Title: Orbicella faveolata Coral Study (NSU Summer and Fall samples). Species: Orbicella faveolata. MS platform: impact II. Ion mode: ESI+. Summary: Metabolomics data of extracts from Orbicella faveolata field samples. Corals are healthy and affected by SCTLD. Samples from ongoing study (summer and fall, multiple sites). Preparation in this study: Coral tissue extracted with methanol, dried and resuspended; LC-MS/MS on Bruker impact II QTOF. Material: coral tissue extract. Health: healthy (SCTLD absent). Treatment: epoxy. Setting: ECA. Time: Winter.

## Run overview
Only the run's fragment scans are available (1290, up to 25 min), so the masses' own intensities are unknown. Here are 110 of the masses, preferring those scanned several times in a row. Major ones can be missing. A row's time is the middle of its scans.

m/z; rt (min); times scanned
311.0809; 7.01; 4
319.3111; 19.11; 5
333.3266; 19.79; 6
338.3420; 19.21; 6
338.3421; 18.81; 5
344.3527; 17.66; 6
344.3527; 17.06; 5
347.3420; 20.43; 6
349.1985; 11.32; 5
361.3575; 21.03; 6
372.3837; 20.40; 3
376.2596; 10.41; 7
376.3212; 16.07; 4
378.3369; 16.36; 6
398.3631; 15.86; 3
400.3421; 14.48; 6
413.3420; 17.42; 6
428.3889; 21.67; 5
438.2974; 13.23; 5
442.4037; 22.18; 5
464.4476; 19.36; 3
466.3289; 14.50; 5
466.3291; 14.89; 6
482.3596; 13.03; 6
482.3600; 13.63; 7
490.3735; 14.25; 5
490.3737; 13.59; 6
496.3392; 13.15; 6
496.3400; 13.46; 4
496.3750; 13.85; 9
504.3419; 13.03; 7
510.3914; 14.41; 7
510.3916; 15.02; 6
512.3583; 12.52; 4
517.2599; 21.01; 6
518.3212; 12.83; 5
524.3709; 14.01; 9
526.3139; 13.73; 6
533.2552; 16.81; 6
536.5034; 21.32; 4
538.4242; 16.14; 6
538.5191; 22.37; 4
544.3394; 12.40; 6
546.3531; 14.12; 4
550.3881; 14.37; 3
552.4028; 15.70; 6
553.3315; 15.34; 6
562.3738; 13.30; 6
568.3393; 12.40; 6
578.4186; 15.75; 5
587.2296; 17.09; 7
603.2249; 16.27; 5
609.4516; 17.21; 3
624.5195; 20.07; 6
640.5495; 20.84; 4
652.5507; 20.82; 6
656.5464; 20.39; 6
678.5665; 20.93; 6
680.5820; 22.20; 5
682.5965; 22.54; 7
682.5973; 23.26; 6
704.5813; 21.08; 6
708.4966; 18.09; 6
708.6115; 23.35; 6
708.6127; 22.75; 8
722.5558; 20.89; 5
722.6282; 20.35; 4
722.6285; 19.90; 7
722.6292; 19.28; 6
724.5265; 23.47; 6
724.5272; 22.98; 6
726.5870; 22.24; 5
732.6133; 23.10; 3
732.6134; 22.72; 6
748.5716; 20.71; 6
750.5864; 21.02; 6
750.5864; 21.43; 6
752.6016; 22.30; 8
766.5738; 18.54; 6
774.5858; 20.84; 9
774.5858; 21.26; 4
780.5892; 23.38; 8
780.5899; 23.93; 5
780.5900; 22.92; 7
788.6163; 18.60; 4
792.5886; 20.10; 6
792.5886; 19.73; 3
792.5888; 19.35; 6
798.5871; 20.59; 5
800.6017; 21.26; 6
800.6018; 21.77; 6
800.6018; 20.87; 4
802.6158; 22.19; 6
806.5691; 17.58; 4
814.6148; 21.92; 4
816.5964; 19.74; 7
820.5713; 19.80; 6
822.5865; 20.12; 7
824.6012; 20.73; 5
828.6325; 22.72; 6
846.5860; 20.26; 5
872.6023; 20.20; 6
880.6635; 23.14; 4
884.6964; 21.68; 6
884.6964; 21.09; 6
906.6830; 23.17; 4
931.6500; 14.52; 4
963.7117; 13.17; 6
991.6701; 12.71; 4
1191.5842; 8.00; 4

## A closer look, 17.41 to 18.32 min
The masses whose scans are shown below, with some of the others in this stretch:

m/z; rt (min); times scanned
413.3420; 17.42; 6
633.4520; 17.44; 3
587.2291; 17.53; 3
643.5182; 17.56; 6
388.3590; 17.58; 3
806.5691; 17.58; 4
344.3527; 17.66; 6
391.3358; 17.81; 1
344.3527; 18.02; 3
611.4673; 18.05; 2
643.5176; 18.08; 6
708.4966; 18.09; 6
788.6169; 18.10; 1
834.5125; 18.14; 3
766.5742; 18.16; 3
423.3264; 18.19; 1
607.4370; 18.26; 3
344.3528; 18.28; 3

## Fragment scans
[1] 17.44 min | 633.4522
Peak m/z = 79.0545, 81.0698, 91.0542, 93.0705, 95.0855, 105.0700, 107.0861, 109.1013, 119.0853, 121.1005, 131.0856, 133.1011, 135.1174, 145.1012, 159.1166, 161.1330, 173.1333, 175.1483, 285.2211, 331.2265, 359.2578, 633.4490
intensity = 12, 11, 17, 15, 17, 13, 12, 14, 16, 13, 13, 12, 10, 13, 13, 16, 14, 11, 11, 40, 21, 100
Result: Ion formula probably C41H61O5+.
Peak assignments: 79.0545 C6H7+; 81.0698 C6H9+; 91.0542 C7H7+; 93.0705 C7H9+; 95.0855 C7H11+; 105.0700 C8H9+; 107.0861 C8H11+; 109.1013 C8H13+; 119.0853 C9H11+; 121.1005 C9H13+; 131.0856 C10H11+; 133.1011 C10H13+; 135.1174 C10H15+; 145.1012 C11H13+; 159.1166 C12H15+; 161.1330 C12H17+; 173.1333 C13H17+; 175.1483 C13H19+; 285.2211 C20H29O+; 331.2265 C21H31O3+; 359.2578 C23H35O3+; 633.4490 precursor

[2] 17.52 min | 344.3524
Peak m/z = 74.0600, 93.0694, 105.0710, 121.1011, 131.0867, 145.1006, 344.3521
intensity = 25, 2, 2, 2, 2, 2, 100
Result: The ion is C21H46NO2+. A better scan would help confirm this.
Peak assignments: 74.0600 C3H8NO+; 93.0694 C7H9+; 121.1011 C9H13+; 344.3521 precursor

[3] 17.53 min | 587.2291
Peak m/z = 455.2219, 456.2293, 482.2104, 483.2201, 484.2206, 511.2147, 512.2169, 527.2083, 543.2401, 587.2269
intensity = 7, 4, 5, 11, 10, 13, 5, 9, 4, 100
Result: Ion formula probably C35H31N4O5+. A better scan would help confirm this.
Peak assignments: 456.2293 C31H28N4+•; 482.2104 C34H28NO2+ (loss of CH3N3O3); 483.2201 C32H27N4O+ (loss of C3H4O4); 511.2147 C33H27N4O2+ (loss of C2H4O3); 527.2083 C33H27N4O3+ (loss of C2H4O2); 543.2401 C34H31N4O3+ (loss of CO2); 587.2269 precursor
Ranked candidates for C35H30N4O5 [M+H]+: C=CC1=C(C)c2cc3[nH]c(c(C=CC(=O)O)c3C)c3c4nc(cc5[nH]c(cc1n2)c(C)c5C=C)C(C)=C4C(=O)C3C(=O)OC, p=0.27; something else, p=0.73

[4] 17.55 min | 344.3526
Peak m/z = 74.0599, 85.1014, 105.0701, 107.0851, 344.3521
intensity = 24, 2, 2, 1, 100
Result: Ion formula probably C21H46NO2+.
Peak assignments: 74.0599 C3H8NO+; 85.1014 C6H13+; 107.0851 C8H11+; 344.3521 precursor

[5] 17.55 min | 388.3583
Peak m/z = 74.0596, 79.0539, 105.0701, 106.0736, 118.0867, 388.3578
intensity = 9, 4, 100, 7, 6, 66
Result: Ion formula probably C26H46NO+.
Peak assignments: 74.0596 C3H8NO+; 79.0539 C6H7+; 105.0701 C8H9+; 388.3578 precursor

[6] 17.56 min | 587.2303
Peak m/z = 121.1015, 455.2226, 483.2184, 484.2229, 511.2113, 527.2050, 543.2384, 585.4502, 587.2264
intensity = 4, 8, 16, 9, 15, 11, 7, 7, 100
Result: Ion formula probably C35H31N4O5+. A better scan would help confirm this.
Peak assignments: 121.1015 C9H13+; 511.2113 C33H27N4O2+ (loss of C2H4O3); 527.2050 C33H27N4O3+ (loss of C2H4O2); 543.2384 C34H31N4O3+ (loss of CO2); 587.2264 precursor
Ranked candidates for C35H30N4O5 [M+H]+: C=CC1=C(C)c2cc3[nH]c(c(C=CC(=O)O)c3C)c3c4nc(cc5[nH]c(cc1n2)c(C)c5C=C)C(C)=C4C(=O)C3C(=O)OC, p=0.27; something else, p=0.73

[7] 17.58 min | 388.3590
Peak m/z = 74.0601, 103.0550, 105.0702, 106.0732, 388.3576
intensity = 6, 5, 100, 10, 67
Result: Ion formula probably C26H46NO+.
Peak assignments: 74.0601 C3H8NO+; 103.0550 C8H7+; 105.0702 C8H9+; 388.3576 precursor

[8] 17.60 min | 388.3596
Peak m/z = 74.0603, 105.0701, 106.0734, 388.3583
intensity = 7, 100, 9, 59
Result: Ion formula probably C26H46NO+.
Peak assignments: 74.0603 C3H8NO+; 105.0701 C8H9+; 388.3583 precursor

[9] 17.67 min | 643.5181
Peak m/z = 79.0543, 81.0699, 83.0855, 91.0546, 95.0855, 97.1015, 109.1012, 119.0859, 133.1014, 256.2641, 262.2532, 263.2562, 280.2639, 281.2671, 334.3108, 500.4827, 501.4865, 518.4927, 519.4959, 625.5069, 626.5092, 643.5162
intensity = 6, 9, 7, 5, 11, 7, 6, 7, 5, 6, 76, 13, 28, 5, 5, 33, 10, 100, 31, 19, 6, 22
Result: C36H72N2O5P+; most likely C36H71N2O5P as [M+H]+. No structure assigned.
Peak assignments: 79.0543 C6H7+; 81.0699 C6H9+; 83.0855 C6H11+; 91.0546 C7H7+; 95.0855 C7H11+; 97.1015 C7H13+; 109.1012 C8H13+; 119.0859 C9H11+; 133.1014 C10H13+; 256.2641 C16H34NO+; 262.2532 C18H32N+; 280.2639 C18H34NO+; 334.3108 C22H40NO+; 500.4827 C34H62NO+; 518.4927 C34H64NO2+ (loss of C2H8NO3P); 625.5069 C36H70N2O4P+ (loss of H2O); 643.5162 precursor
Ranked candidates for C36H71N2O5P [M+H]+: CCCCCCCCCC=CCCC=CC(O)C(COP(=O)(O)CCN)NC(=O)CCCCCCCCCCCCCCC, p=0.57; something else, p=0.43

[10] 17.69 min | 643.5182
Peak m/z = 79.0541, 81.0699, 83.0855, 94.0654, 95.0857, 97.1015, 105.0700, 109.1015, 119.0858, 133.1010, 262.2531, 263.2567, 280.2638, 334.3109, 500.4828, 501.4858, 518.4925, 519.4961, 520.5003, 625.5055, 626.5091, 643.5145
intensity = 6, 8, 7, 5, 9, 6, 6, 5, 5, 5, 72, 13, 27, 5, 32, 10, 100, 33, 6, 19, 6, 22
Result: C36H72N2O5P+; most likely C36H71N2O5P as [M+H]+. No structure assigned.
Peak assignments: 79.0541 C6H7+; 81.0699 C6H9+; 83.0855 C6H11+; 94.0654 C6H8N+; 95.0857 C7H11+; 97.1015 C7H13+; 105.0700 C8H9+; 109.1015 C8H13+; 119.0858 C9H11+; 133.1010 C10H13+; 262.2531 C18H32N+; 280.2638 C18H34NO+; 334.3109 C22H40NO+; 500.4828 C34H62NO+; 518.4925 C34H64NO2+ (loss of C2H8NO3P); 625.5055 C36H70N2O4P+ (loss of H2O); 643.5145 precursor
Ranked candidates for C36H71N2O5P [M+H]+: CCCCCCCCCC=CCCC=CC(O)C(COP(=O)(O)CCN)NC(=O)CCCCCCCCCCCCCCC, p=0.57; something else, p=0.43

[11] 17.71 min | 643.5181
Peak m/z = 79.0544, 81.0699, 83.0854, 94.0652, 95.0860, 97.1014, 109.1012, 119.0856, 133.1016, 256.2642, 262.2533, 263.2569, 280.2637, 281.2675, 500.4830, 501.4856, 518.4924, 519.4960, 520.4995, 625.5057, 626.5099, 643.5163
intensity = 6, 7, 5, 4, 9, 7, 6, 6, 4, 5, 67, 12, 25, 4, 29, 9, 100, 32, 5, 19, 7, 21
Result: C36H72N2O5P+; most likely C36H71N2O5P as [M+H]+. No structure assigned.
Peak assignments: 79.0544 C6H7+; 81.0699 C6H9+; 83.0854 C6H11+; 94.0652 C6H8N+; 95.0860 C7H11+; 97.1014 C7H13+; 109.1012 C8H13+; 119.0856 C9H11+; 133.1016 C10H13+; 256.2642 C16H34NO+; 262.2533 C18H32N+; 280.2637 C18H34NO+; 500.4830 C34H62NO+; 518.4924 C34H64NO2+ (loss of C2H8NO3P); 625.5057 C36H70N2O4P+ (loss of H2O); 643.5163 precursor
Ranked candidates for C36H71N2O5P [M+H]+: CCCCCCCCCC=CCCC=CC(O)C(COP(=O)(O)CCN)NC(=O)CCCCCCCCCCCCCCC, p=0.57; something else, p=0.43

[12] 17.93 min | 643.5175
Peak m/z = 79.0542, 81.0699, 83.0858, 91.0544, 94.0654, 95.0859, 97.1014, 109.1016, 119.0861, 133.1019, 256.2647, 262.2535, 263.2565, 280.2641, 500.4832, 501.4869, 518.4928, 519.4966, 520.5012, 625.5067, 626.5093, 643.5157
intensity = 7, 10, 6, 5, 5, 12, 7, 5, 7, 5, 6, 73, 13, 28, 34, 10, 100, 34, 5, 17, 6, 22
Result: C36H72N2O5P+; most likely C36H71N2O5P as [M+H]+. No structure assigned.
Peak assignments: 79.0542 C6H7+; 81.0699 C6H9+; 83.0858 C6H11+; 91.0544 C7H7+; 94.0654 C6H8N+; 95.0859 C7H11+; 97.1014 C7H13+; 109.1016 C8H13+; 119.0861 C9H11+; 133.1019 C10H13+; 256.2647 C16H34NO+; 262.2535 C18H32N+; 280.2641 C18H34NO+; 500.4832 C34H62NO+; 518.4928 C34H64NO2+ (loss of C2H8NO3P); 625.5067 C36H70N2O4P+ (loss of H2O); 643.5157 precursor
Ranked candidates for C36H71N2O5P [M+H]+: CCCCCCCCCC=CCCC=CC(O)C(COP(=O)(O)CCN)NC(=O)CCCCCCCCCCCCCCC, p=0.57; something else, p=0.43

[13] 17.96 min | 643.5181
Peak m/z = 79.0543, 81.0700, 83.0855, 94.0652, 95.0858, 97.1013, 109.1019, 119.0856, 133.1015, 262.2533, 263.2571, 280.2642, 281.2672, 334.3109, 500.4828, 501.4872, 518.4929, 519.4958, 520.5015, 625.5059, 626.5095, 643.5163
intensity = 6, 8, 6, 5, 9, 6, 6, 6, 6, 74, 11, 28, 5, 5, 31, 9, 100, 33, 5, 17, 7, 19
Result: C36H72N2O5P+; most likely C36H71N2O5P as [M+H]+. No structure assigned.
Peak assignments: 79.0543 C6H7+; 81.0700 C6H9+; 83.0855 C6H11+; 94.0652 C6H8N+; 95.0858 C7H11+; 97.1013 C7H13+; 109.1019 C8H13+; 119.0856 C9H11+; 133.1015 C10H13+; 262.2533 C18H32N+; 280.2642 C18H34NO+; 334.3109 C22H40NO+; 500.4828 C34H62NO+; 518.4929 C34H64NO2+ (loss of C2H8NO3P); 625.5059 C36H70N2O4P+ (loss of H2O); 643.5163 precursor
Ranked candidates for C36H71N2O5P [M+H]+: CCCCCCCCCC=CCCC=CC(O)C(COP(=O)(O)CCN)NC(=O)CCCCCCCCCCCCCCC, p=0.57; something else, p=0.43

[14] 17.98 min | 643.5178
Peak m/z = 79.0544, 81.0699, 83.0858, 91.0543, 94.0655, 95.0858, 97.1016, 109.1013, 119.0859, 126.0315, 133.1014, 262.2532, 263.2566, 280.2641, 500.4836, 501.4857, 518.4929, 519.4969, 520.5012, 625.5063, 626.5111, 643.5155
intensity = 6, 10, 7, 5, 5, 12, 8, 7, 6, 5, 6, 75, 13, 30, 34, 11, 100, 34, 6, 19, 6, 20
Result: C36H72N2O5P+; most likely C36H71N2O5P as [M+H]+. No structure assigned.
Peak assignments: 79.0544 C6H7+; 81.0699 C6H9+; 83.0858 C6H11+; 91.0543 C7H7+; 94.0655 C6H8N+; 95.0858 C7H11+; 97.1016 C7H13+; 109.1013 C8H13+; 119.0859 C9H11+; 126.0315 C2H9NO3P+; 133.1014 C10H13+; 262.2532 C18H32N+; 280.2641 C18H34NO+; 500.4836 C34H62NO+; 518.4929 C34H64NO2+ (loss of C2H8NO3P); 625.5063 C36H70N2O4P+ (loss of H2O); 643.5155 precursor
Ranked candidates for C36H71N2O5P [M+H]+: CCCCCCCCCC=CCCC=CC(O)C(COP(=O)(O)CCN)NC(=O)CCCCCCCCCCCCCCC, p=0.57; something else, p=0.43

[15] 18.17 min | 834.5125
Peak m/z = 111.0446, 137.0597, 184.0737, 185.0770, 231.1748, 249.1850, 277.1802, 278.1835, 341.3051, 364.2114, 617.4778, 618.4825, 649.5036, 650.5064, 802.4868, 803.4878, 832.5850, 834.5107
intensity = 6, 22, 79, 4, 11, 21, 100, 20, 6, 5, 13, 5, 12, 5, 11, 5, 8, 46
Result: Mass differences fit CH4O to 802.4868. Small ions: 111.0446 C6H7O2+.

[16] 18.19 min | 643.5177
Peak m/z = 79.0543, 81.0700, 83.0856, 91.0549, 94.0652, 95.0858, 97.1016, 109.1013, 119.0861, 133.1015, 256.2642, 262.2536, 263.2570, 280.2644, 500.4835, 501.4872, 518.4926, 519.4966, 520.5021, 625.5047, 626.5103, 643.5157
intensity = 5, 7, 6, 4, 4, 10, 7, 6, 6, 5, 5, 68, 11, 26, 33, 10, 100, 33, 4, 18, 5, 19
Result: C36H72N2O5P+; most likely C36H71N2O5P as [M+H]+. No structure assigned.
Peak assignments: 79.0543 C6H7+; 81.0700 C6H9+; 83.0856 C6H11+; 91.0549 C7H7+; 94.0652 C6H8N+; 95.0858 C7H11+; 97.1016 C7H13+; 109.1013 C8H13+; 119.0861 C9H11+; 133.1015 C10H13+; 256.2642 C16H34NO+; 262.2536 C18H32N+; 280.2644 C18H34NO+; 500.4835 C34H62NO+; 518.4926 C34H64NO2+ (loss of C2H8NO3P); 625.5047 C36H70N2O4P+ (loss of H2O); 643.5157 precursor
Ranked candidates for C36H71N2O5P [M+H]+: CCCCCCCCCC=CCCC=CC(O)C(COP(=O)(O)CCN)NC(=O)CCCCCCCCCCCCCCC, p=0.57; something else, p=0.43

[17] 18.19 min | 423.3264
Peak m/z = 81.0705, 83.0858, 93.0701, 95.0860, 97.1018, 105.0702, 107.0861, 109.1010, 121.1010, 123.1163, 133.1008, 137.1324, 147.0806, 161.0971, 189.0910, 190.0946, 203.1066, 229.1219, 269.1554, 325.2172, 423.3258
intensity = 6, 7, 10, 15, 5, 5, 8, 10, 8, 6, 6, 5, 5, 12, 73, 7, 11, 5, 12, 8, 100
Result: C29H43O2+; most likely C29H42O2 as [M+H]+. No structure assigned. Class: Steroids and steroid derivatives.
Peak assignments: 81.0705 C6H9+; 83.0858 C6H11+; 93.0701 C7H9+; 95.0860 C7H11+; 97.1018 C7H13+; 105.0702 C8H9+; 107.0861 C8H11+; 109.1010 C8H13+; 121.1010 C9H13+; 123.1163 C9H15+; 133.1008 C10H13+; 137.1324 C10H17+; 147.0806 C10H11O+; 189.0910 C12H13O2+; 203.1066 C13H15O2+; 229.1219 C15H17O2+ (loss of C14H26); 325.2172 C22H29O2+ (loss of C7H14); 423.3258 precursor

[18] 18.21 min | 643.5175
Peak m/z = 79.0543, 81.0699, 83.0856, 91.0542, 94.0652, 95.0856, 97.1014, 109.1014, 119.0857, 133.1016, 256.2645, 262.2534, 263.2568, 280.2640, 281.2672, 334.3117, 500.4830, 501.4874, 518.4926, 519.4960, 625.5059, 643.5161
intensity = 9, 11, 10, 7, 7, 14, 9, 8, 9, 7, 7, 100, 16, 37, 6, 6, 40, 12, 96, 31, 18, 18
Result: C36H72N2O5P+; most likely C36H71N2O5P as [M+H]+. No structure assigned.
Peak assignments: 79.0543 C6H7+; 81.0699 C6H9+; 83.0856 C6H11+; 91.0542 C7H7+; 94.0652 C6H8N+; 95.0856 C7H11+; 97.1014 C7H13+; 109.1014 C8H13+; 119.0857 C9H11+; 133.1016 C10H13+; 256.2645 C16H34NO+; 262.2534 C18H32N+; 280.2640 C18H34NO+; 334.3117 C22H40NO+; 500.4830 C34H62NO+; 518.4926 C34H64NO2+ (loss of C2H8NO3P); 625.5059 C36H70N2O4P+ (loss of H2O); 643.5161 precursor
Ranked candidates for C36H71N2O5P [M+H]+: CCCCCCCCCC=CCCC=CC(O)C(COP(=O)(O)CCN)NC(=O)CCCCCCCCCCCCCCC, p=0.57; something else, p=0.43

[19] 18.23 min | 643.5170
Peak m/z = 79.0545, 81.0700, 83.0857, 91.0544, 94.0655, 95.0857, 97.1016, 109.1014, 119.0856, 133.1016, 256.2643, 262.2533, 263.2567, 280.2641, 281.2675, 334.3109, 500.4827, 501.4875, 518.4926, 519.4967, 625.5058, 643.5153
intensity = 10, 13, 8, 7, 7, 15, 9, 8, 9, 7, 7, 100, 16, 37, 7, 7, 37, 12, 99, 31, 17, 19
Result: C36H72N2O5P+; most likely C36H71N2O5P as [M+H]+. No structure assigned.
Peak assignments: 79.0545 C6H7+; 81.0700 C6H9+; 83.0857 C6H11+; 91.0544 C7H7+; 94.0655 C6H8N+; 95.0857 C7H11+; 97.1016 C7H13+; 109.1014 C8H13+; 119.0856 C9H11+; 133.1016 C10H13+; 256.2643 C16H34NO+; 262.2533 C18H32N+; 280.2641 C18H34NO+; 334.3109 C22H40NO+; 500.4827 C34H62NO+; 518.4926 C34H64NO2+ (loss of C2H8NO3P); 625.5058 C36H70N2O4P+ (loss of H2O); 643.5153 precursor
Ranked candidates for C36H71N2O5P [M+H]+: CCCCCCCCCC=CCCC=CC(O)C(COP(=O)(O)CCN)NC(=O)CCCCCCCCCCCCCCC, p=0.57; something else, p=0.43

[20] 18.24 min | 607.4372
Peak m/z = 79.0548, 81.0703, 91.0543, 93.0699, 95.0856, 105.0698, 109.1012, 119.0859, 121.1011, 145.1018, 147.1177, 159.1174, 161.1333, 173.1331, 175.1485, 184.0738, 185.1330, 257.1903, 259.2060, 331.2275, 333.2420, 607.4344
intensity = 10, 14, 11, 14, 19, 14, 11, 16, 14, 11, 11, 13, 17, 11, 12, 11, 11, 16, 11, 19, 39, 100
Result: Ion formula probably C39H59O5+.
Peak assignments: 79.0548 C6H7+; 81.0703 C6H9+; 91.0543 C7H7+; 93.0699 C7H9+; 95.0856 C7H11+; 105.0698 C8H9+; 109.1012 C8H13+; 119.0859 C9H11+; 121.1011 C9H13+; 145.1018 C11H13+; 147.1177 C11H15+; 159.1174 C12H15+; 161.1333 C12H17+; 173.1331 C13H17+; 175.1485 C13H19+; 185.1330 C14H17+; 257.1903 C18H25O+; 259.2060 C18H27O+; 331.2275 C21H31O3+; 333.2420 C21H33O3+; 607.4344 precursor

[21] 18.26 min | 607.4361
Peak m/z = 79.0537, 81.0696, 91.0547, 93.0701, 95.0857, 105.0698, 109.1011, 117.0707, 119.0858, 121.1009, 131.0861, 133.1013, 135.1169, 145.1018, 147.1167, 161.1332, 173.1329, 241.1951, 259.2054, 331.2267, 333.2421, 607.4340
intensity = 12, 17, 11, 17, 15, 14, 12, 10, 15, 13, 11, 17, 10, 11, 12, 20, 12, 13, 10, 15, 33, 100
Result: Ranked ion formulas (unconfirmed): C39H59O5+, score 0.62. If right, neutral C39H58O5, [M+H]+. If C39H59O5+: fragments: 333.2421 C21H33O3+, 331.2267 C21H31O3+, 259.2054 C18H27O+, 241.1951 C18H25+, 173.1329 C13H17+, 161.1332 C12H17+, 147.1167 C11H15+, 145.1018 C11H13+, 135.1169 C10H15+, 133.1013 C10H13+, 131.0861 C10H11+, 121.1009 C9H13+, 119.0858 C9H11+, 117.0707 C9H9+, 109.1011 C8H13+, 105.0698 C8H9+, 95.0857 C7H11+, 93.0701 C7H9+, 91.0547 C7H7+, 81.0696 C6H9+, 79.0537 C6H7+.

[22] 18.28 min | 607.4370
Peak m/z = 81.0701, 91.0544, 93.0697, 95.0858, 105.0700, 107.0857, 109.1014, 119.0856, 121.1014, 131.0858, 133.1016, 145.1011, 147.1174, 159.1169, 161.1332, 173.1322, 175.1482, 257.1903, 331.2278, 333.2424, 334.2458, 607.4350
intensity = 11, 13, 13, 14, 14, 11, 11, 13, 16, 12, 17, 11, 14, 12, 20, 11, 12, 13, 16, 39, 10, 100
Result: Ion formula probably C39H59O5+.
Peak assignments: 81.0701 C6H9+; 91.0544 C7H7+; 93.0697 C7H9+; 95.0858 C7H11+; 105.0700 C8H9+; 107.0857 C8H11+; 109.1014 C8H13+; 119.0856 C9H11+; 121.1014 C9H13+; 131.0858 C10H11+; 133.1016 C10H13+; 145.1011 C11H13+; 147.1174 C11H15+; 159.1169 C12H15+; 161.1332 C12H17+; 173.1322 C13H17+; 175.1482 C13H19+; 257.1903 C18H25O+; 331.2278 C21H31O3+; 333.2424 C21H33O3+; 607.4350 precursor

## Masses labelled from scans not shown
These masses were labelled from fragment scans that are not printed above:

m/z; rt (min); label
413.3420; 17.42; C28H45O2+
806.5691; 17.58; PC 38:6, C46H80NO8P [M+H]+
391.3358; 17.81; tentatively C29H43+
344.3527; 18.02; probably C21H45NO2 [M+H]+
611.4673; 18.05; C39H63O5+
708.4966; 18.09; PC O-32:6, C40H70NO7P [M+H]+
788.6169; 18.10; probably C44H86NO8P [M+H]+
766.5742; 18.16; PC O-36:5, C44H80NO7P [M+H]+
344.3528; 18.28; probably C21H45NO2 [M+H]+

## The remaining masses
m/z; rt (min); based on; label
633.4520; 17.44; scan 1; tentatively C41H61O5+
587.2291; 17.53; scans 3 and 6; tentatively C35H31N4O5+
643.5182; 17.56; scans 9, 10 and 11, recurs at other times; probably C36H71N2O5P [M+H]+ (perhaps background, or a peak's tail)
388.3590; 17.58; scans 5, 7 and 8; tentatively C26H46NO+
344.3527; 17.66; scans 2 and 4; probably C21H46NO2+
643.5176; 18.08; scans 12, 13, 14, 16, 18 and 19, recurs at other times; probably C36H71N2O5P [M+H]+ (perhaps background, or a peak's tail)
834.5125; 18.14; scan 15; unknown
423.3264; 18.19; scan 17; probably C29H42O2 [M+H]+
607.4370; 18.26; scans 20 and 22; tentatively C39H59O5+